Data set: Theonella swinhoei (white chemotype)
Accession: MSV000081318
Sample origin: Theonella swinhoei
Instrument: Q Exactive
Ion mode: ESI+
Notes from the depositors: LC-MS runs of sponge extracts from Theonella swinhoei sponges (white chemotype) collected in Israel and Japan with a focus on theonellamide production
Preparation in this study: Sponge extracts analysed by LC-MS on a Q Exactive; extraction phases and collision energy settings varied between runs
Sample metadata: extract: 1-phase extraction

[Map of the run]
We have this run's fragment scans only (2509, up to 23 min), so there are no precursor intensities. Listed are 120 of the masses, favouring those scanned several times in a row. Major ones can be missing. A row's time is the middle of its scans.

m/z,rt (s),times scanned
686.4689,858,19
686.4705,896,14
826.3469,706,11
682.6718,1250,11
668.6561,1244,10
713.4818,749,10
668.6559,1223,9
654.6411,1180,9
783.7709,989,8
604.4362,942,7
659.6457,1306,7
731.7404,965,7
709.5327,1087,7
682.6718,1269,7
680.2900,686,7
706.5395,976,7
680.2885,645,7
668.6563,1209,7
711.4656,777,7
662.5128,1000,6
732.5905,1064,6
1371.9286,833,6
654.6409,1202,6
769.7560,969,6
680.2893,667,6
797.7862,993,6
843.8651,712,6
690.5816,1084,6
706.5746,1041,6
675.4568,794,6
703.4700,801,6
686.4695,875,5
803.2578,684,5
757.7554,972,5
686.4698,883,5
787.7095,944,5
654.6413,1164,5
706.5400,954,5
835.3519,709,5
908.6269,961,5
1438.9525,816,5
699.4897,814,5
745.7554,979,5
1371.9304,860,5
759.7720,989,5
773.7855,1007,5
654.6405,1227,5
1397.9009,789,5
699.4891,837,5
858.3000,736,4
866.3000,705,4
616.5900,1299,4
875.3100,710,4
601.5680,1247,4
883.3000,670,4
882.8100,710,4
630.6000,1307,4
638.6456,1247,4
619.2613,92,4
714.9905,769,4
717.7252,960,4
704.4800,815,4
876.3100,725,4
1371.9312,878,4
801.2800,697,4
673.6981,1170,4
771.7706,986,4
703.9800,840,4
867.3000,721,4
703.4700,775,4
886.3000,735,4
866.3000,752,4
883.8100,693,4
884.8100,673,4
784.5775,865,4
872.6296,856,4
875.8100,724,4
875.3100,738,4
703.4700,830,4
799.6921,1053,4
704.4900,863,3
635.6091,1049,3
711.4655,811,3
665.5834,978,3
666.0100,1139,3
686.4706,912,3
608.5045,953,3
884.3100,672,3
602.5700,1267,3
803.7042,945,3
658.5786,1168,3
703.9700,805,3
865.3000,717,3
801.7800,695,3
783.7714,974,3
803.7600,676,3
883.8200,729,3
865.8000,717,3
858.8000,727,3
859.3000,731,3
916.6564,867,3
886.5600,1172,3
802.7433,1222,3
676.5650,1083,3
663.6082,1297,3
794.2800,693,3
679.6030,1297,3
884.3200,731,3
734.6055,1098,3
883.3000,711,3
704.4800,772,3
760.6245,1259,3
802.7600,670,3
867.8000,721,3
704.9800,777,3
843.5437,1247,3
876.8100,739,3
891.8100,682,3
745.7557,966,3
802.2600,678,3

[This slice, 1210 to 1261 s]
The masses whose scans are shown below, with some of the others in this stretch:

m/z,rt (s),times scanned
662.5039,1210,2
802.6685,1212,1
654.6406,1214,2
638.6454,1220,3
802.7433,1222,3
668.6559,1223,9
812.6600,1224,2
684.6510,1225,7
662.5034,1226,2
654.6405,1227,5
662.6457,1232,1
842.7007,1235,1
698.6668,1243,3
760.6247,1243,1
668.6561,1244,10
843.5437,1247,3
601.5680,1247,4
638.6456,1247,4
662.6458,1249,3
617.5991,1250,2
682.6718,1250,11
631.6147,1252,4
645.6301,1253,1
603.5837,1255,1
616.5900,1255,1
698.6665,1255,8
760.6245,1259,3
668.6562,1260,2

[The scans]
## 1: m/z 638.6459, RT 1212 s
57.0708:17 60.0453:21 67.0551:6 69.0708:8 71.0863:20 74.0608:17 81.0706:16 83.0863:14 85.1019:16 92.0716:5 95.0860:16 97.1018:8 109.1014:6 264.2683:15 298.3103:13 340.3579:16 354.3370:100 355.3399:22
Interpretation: A weak lead: Cer 41:0;O2, C41H83NO3, [M+H]+. (p = 0.61).
Fragment ions:
  57.0708 = C4H9+
  60.0453 = C2H6NO+
  67.0551 = C5H7+
  69.0708 = C5H9+
  71.0863 = C5H11+
  74.0608 = C3H8NO+
  81.0706 = C6H9+
  83.0863 = C6H11+
  85.1019 = C6H13+
  92.0716 = C3H10NO2+
  95.0860 = C7H11+
  97.1018 = C7H13+
  109.1014 = C8H13+
  340.3579 = C22H46NO+
  354.3370 = C22H44NO2+

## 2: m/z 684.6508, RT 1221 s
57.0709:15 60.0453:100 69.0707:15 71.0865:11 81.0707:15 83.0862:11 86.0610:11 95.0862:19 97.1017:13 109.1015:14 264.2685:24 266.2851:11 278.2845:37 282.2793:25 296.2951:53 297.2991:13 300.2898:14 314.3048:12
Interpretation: A weak lead: Cer 42:0;O4, C42H85NO5, [M+H]+. (p = 0.83).
Fragment ions:
  57.0709 = C4H9+
  60.0453 = C2H6NO+
  69.0707 = C5H9+
  71.0865 = C5H11+
  81.0707 = C6H9+
  83.0862 = C6H11+
  86.0610 = C4H8NO+
  95.0862 = C7H11+
  97.1017 = C7H13+
  109.1015 = C8H13+
  264.2685 = C18H34N+
  266.2851 = C18H36N+
  278.2845 = C19H36N+
  282.2793 = C18H36NO+
  296.2951 = C19H38NO+
  300.2898 = C18H38NO2+

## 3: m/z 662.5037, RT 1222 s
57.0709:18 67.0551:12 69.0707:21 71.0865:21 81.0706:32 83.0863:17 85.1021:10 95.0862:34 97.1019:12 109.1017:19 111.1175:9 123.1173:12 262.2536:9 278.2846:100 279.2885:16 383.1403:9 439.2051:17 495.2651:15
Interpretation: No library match. Candidate ion formulas, none certain: C45H64N3O+, score 0.13. By mass alone: 123.1173 C9H15+, 111.1175 C8H15+, 109.1017 C8H13+, 97.1019 C7H13+, 95.0862 C7H11+, 85.1021 C6H13+, 83.0863 C6H11+, 81.0706 C6H9+, 71.0865 C5H11+, 69.0707 C5H9+, 67.0551 C5H7+.

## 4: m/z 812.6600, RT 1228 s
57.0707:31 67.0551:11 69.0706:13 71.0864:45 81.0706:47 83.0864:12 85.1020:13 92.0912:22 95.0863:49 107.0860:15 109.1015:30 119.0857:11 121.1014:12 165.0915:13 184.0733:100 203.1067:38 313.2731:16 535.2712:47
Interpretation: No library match. No confident formula. By mass alone: 119.0857 C9H11+, 109.1015 C8H13+, 107.0860 C8H11+, 95.0863 C7H11+, 85.1020 C6H13+, 83.0864 C6H11+, 81.0706 C6H9+, 71.0864 C5H11+, 69.0706 C5H9+, 67.0551 C5H7+, 57.0707 C4H9+.

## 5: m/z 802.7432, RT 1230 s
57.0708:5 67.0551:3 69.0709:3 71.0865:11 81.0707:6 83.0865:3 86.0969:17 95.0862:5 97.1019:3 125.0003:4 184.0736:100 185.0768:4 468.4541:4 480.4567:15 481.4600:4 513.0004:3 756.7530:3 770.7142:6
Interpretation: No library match. No confident formula. By mass alone: 86.0969 C5H12N+, 81.0707 C6H9+, 71.0865 C5H11+, 57.0708 C4H9+.

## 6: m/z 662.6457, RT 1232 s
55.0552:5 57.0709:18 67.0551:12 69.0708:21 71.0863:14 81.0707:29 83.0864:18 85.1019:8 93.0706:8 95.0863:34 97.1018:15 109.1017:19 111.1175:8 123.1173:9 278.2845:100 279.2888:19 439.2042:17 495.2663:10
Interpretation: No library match. Candidate ion formulas, none certain: C43H84NO3+, score 0.61. Assuming C43H84NO3+: assigned product ions: 278.2845 C19H36N+, 123.1173 C9H15+, 111.1175 C8H15+, 109.1017 C8H13+, 97.1018 C7H13+, 95.0863 C7H11+, 93.0706 C7H9+, 85.1019 C6H13+, 83.0864 C6H11+, 81.0707 C6H9+, 71.0863 C5H11+, 69.0708 C5H9+, 67.0551 C5H7+, 57.0709 C4H9+, 55.0552 C4H7+.

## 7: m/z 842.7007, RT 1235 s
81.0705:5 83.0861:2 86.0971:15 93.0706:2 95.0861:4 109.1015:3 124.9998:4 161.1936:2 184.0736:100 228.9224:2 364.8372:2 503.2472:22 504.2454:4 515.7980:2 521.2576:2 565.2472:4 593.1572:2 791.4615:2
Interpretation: The ion is best explained as C49H97NO7P+.
Fragment ions:
  81.0705 = C6H9+
  86.0971 = C5H12N+
  95.0861 = C7H11+
  184.0736 = C5H15NO4P+

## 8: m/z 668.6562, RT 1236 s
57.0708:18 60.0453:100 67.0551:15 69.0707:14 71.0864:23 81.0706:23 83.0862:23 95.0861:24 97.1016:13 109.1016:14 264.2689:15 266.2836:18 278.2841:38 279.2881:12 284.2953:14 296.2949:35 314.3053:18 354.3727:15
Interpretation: Likely formula C42H85NO4 ([M+H]+, ion C42H86NO4+). (p = 0.89).
Fragment ions:
  57.0708 = C4H9+
  60.0453 = C2H6NO+
  67.0551 = C5H7+
  69.0707 = C5H9+
  71.0864 = C5H11+
  81.0706 = C6H9+
  83.0862 = C6H11+
  95.0861 = C7H11+
  97.1016 = C7H13+
  109.1016 = C8H13+
  264.2689 = C18H34N+
  278.2841 = C19H36N+
  284.2953 = C18H38NO+
  296.2949 = C19H38NO+
  314.3053 = C19H40NO2+

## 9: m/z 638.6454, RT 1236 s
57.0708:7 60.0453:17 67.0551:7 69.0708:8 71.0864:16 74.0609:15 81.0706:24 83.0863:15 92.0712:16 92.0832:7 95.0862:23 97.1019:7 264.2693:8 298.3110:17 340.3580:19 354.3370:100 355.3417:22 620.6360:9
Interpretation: A weak lead: Cer 41:0;O2, C41H83NO3, [M+H]+. (p = 0.61).
Fragment ions:
  57.0708 = C4H9+
  60.0453 = C2H6NO+
  67.0551 = C5H7+
  69.0708 = C5H9+
  71.0864 = C5H11+
  74.0609 = C3H8NO+
  81.0706 = C6H9+
  83.0863 = C6H11+
  92.0712 = C3H10NO2+
  95.0862 = C7H11+
  97.1019 = C7H13+
  264.2693 = C18H34N+
  298.3110 = C19H40NO+
  340.3580 = C22H46NO+
  354.3370 = C22H44NO2+
  620.6360 = C41H82NO2+ (loss of H2O)

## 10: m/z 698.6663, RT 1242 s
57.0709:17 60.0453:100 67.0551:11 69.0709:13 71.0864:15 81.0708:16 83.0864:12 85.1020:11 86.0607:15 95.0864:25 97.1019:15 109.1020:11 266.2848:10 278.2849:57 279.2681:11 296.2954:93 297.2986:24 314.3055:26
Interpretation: Probably Cer 43:0;O4, C43H87NO5, as [M+H]+. (p = 0.87).
Fragment ions:
  57.0709 = C4H9+
  60.0453 = C2H6NO+
  67.0551 = C5H7+
  69.0709 = C5H9+
  71.0864 = C5H11+
  81.0708 = C6H9+
  83.0864 = C6H11+
  85.1020 = C6H13+
  86.0607 = C4H8NO+
  95.0864 = C7H11+
  97.1019 = C7H13+
  109.1020 = C8H13+
  266.2848 = C18H36N+
  278.2849 = C19H36N+
  279.2681 = C19H35O+
  296.2954 = C19H38NO+
  314.3055 = C19H40NO2+

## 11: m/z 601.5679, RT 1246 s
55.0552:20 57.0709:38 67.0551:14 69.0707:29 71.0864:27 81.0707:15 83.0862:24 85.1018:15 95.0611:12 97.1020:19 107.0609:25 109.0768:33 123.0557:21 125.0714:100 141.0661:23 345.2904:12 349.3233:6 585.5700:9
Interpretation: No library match. No confident formula. By mass alone: 141.0661 C6H9N2O2+, 125.0714 C6H9N2O+, 123.0557 C6H7N2O+, 109.0768 C6H9N2+, 107.0609 C6H7N2+, 97.1020 C7H13+, 95.0611 C5H7N2+, 85.1018 C6H13+, 83.0862 C6H11+, 81.0707 C6H9+, 71.0864 C5H11+, 69.0707 C5H9+, 67.0551 C5H7+.

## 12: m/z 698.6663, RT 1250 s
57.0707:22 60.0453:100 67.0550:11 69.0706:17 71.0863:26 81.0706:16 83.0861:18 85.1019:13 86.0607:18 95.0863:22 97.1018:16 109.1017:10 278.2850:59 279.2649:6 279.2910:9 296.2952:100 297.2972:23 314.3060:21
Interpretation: Probably Cer 43:0;O4, C43H87NO5, as [M+H]+. (p = 0.87).
Fragment ions:
  57.0707 = C4H9+
  60.0453 = C2H6NO+
  67.0550 = C5H7+
  69.0706 = C5H9+
  71.0863 = C5H11+
  81.0706 = C6H9+
  83.0861 = C6H11+
  85.1019 = C6H13+
  86.0607 = C4H8NO+
  95.0863 = C7H11+
  97.1018 = C7H13+
  109.1017 = C8H13+
  278.2850 = C19H36N+
  296.2952 = C19H38NO+
  314.3060 = C19H40NO2+

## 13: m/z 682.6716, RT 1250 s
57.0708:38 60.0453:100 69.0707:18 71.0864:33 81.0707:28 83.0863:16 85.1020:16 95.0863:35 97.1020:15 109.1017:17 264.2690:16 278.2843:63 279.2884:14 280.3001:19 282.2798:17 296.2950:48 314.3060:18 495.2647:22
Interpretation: [M+H]+ of Cer 43:0;O3, C43H87NO4. (p = 0.92).
Fragment ions:
  57.0708 = C4H9+
  60.0453 = C2H6NO+
  69.0707 = C5H9+
  71.0864 = C5H11+
  81.0707 = C6H9+
  83.0863 = C6H11+
  85.1020 = C6H13+
  95.0863 = C7H11+
  97.1020 = C7H13+
  109.1017 = C8H13+
  264.2690 = C18H34N+
  278.2843 = C19H36N+
  280.3001 = C19H38N+
  282.2798 = C18H36NO+
  296.2950 = C19H38NO+
  314.3060 = C19H40NO2+

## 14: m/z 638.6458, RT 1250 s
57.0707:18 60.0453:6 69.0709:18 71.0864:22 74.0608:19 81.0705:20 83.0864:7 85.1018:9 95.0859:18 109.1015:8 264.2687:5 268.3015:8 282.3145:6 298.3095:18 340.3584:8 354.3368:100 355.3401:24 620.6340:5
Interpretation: A weak lead: Cer 41:0;O2, C41H83NO3, [M+H]+. (p = 0.62).
Fragment ions:
  57.0707 = C4H9+
  60.0453 = C2H6NO+
  69.0709 = C5H9+
  71.0864 = C5H11+
  74.0608 = C3H8NO+
  81.0705 = C6H9+
  83.0864 = C6H11+
  85.1018 = C6H13+
  95.0859 = C7H11+
  109.1015 = C8H13+
  264.2687 = C18H34N+
  268.3015 = C18H38N+
  340.3584 = C22H46NO+
  354.3368 = C22H44NO2+
  620.6340 = C41H82NO2+ (loss of H2O)

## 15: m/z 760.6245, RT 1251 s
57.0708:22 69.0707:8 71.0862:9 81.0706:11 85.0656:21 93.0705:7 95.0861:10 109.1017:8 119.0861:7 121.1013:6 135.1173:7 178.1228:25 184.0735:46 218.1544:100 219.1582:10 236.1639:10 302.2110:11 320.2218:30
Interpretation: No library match. No confident formula. By mass alone: 119.0861 C9H11+, 109.1017 C8H13+, 95.0861 C7H11+, 93.0705 C7H9+, 85.0656 C5H9O+, 81.0706 C6H9+, 71.0862 C5H11+, 69.0707 C5H9+, 57.0708 C4H9+.

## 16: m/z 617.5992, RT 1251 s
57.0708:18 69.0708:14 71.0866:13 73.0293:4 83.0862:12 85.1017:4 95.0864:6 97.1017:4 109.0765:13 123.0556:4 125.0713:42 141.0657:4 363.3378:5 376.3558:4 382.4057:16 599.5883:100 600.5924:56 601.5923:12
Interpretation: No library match. No confident formula. By mass alone: 125.0713 C6H9N2O+, 109.0765 C6H9N2+, 95.0864 C7H11+, 83.0862 C6H11+, 69.0708 C5H9+, 57.0708 C4H9+.

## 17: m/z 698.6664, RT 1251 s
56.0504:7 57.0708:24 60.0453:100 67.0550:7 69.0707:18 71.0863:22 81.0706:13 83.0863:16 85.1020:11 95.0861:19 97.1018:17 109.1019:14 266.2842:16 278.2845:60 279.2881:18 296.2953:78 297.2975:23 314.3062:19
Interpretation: Probably Cer 43:0;O4, C43H87NO5, as [M+H]+. (p = 0.87).
Fragment ions:
  56.0504 = C3H6N+
  57.0708 = C4H9+
  60.0453 = C2H6NO+
  67.0550 = C5H7+
  69.0707 = C5H9+
  71.0863 = C5H11+
  81.0706 = C6H9+
  83.0863 = C6H11+
  85.1020 = C6H13+
  95.0861 = C7H11+
  97.1018 = C7H13+
  109.1019 = C8H13+
  266.2842 = C18H36N+
  278.2845 = C19H36N+
  296.2953 = C19H38NO+
  314.3062 = C19H40NO2+

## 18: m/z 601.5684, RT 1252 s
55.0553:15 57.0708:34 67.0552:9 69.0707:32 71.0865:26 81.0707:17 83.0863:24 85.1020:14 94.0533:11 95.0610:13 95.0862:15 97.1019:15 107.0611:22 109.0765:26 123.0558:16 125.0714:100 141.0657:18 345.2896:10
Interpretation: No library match. Candidate ion formulas, none certain: C39H73N2O2+, score 0.20. By mass alone: 125.0714 C6H9N2O+, 123.0558 C6H7N2O+, 109.0765 C6H9N2+, 107.0611 C6H7N2+, 97.1019 C7H13+, 95.0862 C7H11+, 95.0610 C5H7N2+, 85.1020 C6H13+, 83.0863 C6H11+, 81.0707 C6H9+, 71.0865 C5H11+, 69.0707 C5H9+, 57.0708 C4H9+.

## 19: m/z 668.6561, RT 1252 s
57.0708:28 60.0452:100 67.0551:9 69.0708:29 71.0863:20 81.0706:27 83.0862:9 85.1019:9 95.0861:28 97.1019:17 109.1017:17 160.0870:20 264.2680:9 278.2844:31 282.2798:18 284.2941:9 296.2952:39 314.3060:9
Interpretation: Likely formula C42H85NO4 ([M+H]+, ion C42H86NO4+). (p = 0.88).
Fragment ions:
  57.0708 = C4H9+
  60.0452 = C2H6NO+
  67.0551 = C5H7+
  69.0708 = C5H9+
  71.0863 = C5H11+
  81.0706 = C6H9+
  83.0862 = C6H11+
  85.1019 = C6H13+
  95.0861 = C7H11+
  97.1019 = C7H13+
  109.1017 = C8H13+
  278.2844 = C19H36N+
  282.2798 = C18H36NO+
  296.2952 = C19H38NO+
  314.3060 = C19H40NO2+

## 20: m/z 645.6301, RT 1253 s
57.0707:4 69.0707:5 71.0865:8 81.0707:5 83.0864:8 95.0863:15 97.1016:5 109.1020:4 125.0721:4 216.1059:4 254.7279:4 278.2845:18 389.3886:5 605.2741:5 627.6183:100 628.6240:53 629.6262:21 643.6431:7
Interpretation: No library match. No confident formula. By mass alone: 95.0863 C7H11+, 83.0864 C6H11+, 71.0865 C5H11+.

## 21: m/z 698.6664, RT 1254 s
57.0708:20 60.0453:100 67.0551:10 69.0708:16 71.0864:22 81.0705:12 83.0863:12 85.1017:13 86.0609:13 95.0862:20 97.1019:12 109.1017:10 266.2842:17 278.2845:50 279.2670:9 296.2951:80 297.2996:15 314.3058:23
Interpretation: Probably Cer 43:0;O4, C43H87NO5, as [M+H]+. (p = 0.87).
Fragment ions:
  57.0708 = C4H9+
  60.0453 = C2H6NO+
  67.0551 = C5H7+
  69.0708 = C5H9+
  71.0864 = C5H11+
  81.0705 = C6H9+
  83.0863 = C6H11+
  85.1017 = C6H13+
  86.0609 = C4H8NO+
  95.0862 = C7H11+
  97.1019 = C7H13+
  109.1017 = C8H13+
  266.2842 = C18H36N+
  278.2845 = C19H36N+
  296.2951 = C19H38NO+
  314.3058 = C19H40NO2+

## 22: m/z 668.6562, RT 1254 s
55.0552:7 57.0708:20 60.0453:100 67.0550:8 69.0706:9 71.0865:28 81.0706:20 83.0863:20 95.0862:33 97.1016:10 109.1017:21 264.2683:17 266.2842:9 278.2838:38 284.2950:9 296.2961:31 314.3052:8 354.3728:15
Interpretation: Likely formula C42H85NO4 ([M+H]+, ion C42H86NO4+). (p = 0.88).
Fragment ions:
  55.0552 = C4H7+
  57.0708 = C4H9+
  60.0453 = C2H6NO+
  67.0550 = C5H7+
  69.0706 = C5H9+
  71.0865 = C5H11+
  81.0706 = C6H9+
  83.0863 = C6H11+
  95.0862 = C7H11+
  97.1016 = C7H13+
  109.1017 = C8H13+
  266.2842 = C18H36N+
  284.2950 = C18H38NO+
  296.2961 = C19H38NO+
  314.3052 = C19H40NO2+

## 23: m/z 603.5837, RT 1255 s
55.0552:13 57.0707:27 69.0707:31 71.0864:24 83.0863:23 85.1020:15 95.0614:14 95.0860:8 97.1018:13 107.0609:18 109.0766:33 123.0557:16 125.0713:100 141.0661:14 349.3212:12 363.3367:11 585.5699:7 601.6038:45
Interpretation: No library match. No confident formula. By mass alone: 141.0661 C6H9N2O2+, 125.0713 C6H9N2O+, 123.0557 C6H7N2O+, 109.0766 C6H9N2+, 107.0609 C6H7N2+, 97.1018 C7H13+, 95.0860 C7H11+, 95.0614 C5H7N2+, 85.1020 C6H13+, 83.0863 C6H11+, 71.0864 C5H11+, 69.0707 C5H9+, 57.0707 C4H9+.

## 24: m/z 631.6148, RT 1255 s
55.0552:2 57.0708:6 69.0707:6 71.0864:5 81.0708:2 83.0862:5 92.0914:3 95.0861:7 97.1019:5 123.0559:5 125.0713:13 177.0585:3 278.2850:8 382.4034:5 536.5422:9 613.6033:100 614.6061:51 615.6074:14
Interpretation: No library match. No confident formula. By mass alone: 125.0713 C6H9N2O+, 95.0861 C7H11+, 71.0864 C5H11+, 69.0707 C5H9+, 57.0708 C4H9+.

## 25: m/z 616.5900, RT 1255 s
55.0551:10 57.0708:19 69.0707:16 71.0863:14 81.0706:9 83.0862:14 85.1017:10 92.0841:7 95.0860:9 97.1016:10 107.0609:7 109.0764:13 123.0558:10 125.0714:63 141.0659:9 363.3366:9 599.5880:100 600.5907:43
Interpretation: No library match. No confident formula. By mass alone: 141.0659 C6H9N2O2+, 125.0714 C6H9N2O+, 123.0558 C6H7N2O+, 109.0764 C6H9N2+, 107.0609 C6H7N2+, 97.1016 C7H13+, 95.0860 C7H11+, 85.1017 C6H13+, 83.0862 C6H11+, 81.0706 C6H9+, 71.0863 C5H11+, 69.0707 C5H9+, 57.0708 C4H9+, 55.0551 C4H7+.

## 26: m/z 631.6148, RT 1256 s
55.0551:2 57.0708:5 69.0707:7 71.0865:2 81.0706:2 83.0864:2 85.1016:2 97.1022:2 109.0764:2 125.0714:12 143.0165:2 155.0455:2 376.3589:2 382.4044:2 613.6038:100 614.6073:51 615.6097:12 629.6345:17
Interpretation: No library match. No confident formula. By mass alone: 125.0714 C6H9N2O+, 69.0707 C5H9+.

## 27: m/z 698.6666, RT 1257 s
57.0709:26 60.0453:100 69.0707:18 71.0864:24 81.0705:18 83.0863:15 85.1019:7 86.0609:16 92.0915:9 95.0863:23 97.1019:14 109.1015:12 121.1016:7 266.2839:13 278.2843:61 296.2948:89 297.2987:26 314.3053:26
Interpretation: Probably Cer 43:0;O4, C43H87NO5, as [M+H]+. (p = 0.87).
Fragment ions:
  57.0709 = C4H9+
  60.0453 = C2H6NO+
  69.0707 = C5H9+
  71.0864 = C5H11+
  81.0705 = C6H9+
  83.0863 = C6H11+
  85.1019 = C6H13+
  86.0609 = C4H8NO+
  95.0863 = C7H11+
  97.1019 = C7H13+
  109.1015 = C8H13+
  278.2843 = C19H36N+
  296.2948 = C19H38NO+
  314.3053 = C19H40NO2+

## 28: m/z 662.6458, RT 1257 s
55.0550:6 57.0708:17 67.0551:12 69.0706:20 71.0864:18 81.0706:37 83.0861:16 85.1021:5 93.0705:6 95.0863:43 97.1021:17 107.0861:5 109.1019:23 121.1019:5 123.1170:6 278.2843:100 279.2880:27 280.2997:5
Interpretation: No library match. Candidate ion formulas, none certain: C43H84NO3+, score 0.68. Assuming C43H84NO3+: fragment formulas: 278.2843 C19H36N+, 123.1170 C9H15+, 109.1019 C8H13+, 107.0861 C8H11+, 97.1021 C7H13+, 95.0863 C7H11+, 93.0705 C7H9+, 85.1021 C6H13+, 83.0861 C6H11+, 81.0706 C6H9+, 71.0864 C5H11+, 69.0706 C5H9+, 67.0551 C5H7+, 57.0708 C4H9+, 55.0550 C4H7+.

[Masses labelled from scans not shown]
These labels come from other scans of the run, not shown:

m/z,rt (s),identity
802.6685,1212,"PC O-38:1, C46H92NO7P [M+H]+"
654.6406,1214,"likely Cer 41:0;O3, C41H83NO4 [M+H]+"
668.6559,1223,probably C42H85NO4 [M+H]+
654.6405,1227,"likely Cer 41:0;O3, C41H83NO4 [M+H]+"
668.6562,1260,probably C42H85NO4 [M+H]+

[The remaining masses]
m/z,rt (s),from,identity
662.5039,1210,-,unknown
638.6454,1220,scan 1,"tentatively Cer 41:0;O2, C41H83NO3 [M+H]+"
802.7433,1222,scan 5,unknown
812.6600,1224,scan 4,unknown
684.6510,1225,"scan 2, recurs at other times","tentatively Cer 42:0;O4, C42H85NO5 [M+H]+ (perhaps background, or a peak's tail)"
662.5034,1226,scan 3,unknown
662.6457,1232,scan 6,unknown
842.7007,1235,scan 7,C49H97NO7P+
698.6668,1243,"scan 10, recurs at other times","likely Cer 43:0;O4, C43H87NO5 [M+H]+ (perhaps background, or a peak's tail)"
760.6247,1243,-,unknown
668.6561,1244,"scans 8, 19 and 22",probably C42H85NO4 [M+H]+
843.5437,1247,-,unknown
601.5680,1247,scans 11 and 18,unknown
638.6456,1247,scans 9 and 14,"tentatively Cer 41:0;O2, C41H83NO3 [M+H]+"
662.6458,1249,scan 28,unknown
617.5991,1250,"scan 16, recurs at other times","unknown (perhaps background, or a peak's tail)"
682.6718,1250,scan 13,"Cer 43:0;O3, C43H87NO4 [M+H]+"
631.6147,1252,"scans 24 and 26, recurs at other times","unknown (perhaps background, or a peak's tail)"
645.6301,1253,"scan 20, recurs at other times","unknown (perhaps background, or a peak's tail)"
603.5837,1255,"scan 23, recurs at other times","unknown (perhaps background, or a peak's tail)"
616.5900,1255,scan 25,unknown
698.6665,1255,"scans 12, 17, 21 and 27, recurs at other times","likely Cer 43:0;O4, C43H87NO5 [M+H]+ (perhaps background, or a peak's tail)"
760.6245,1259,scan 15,unknown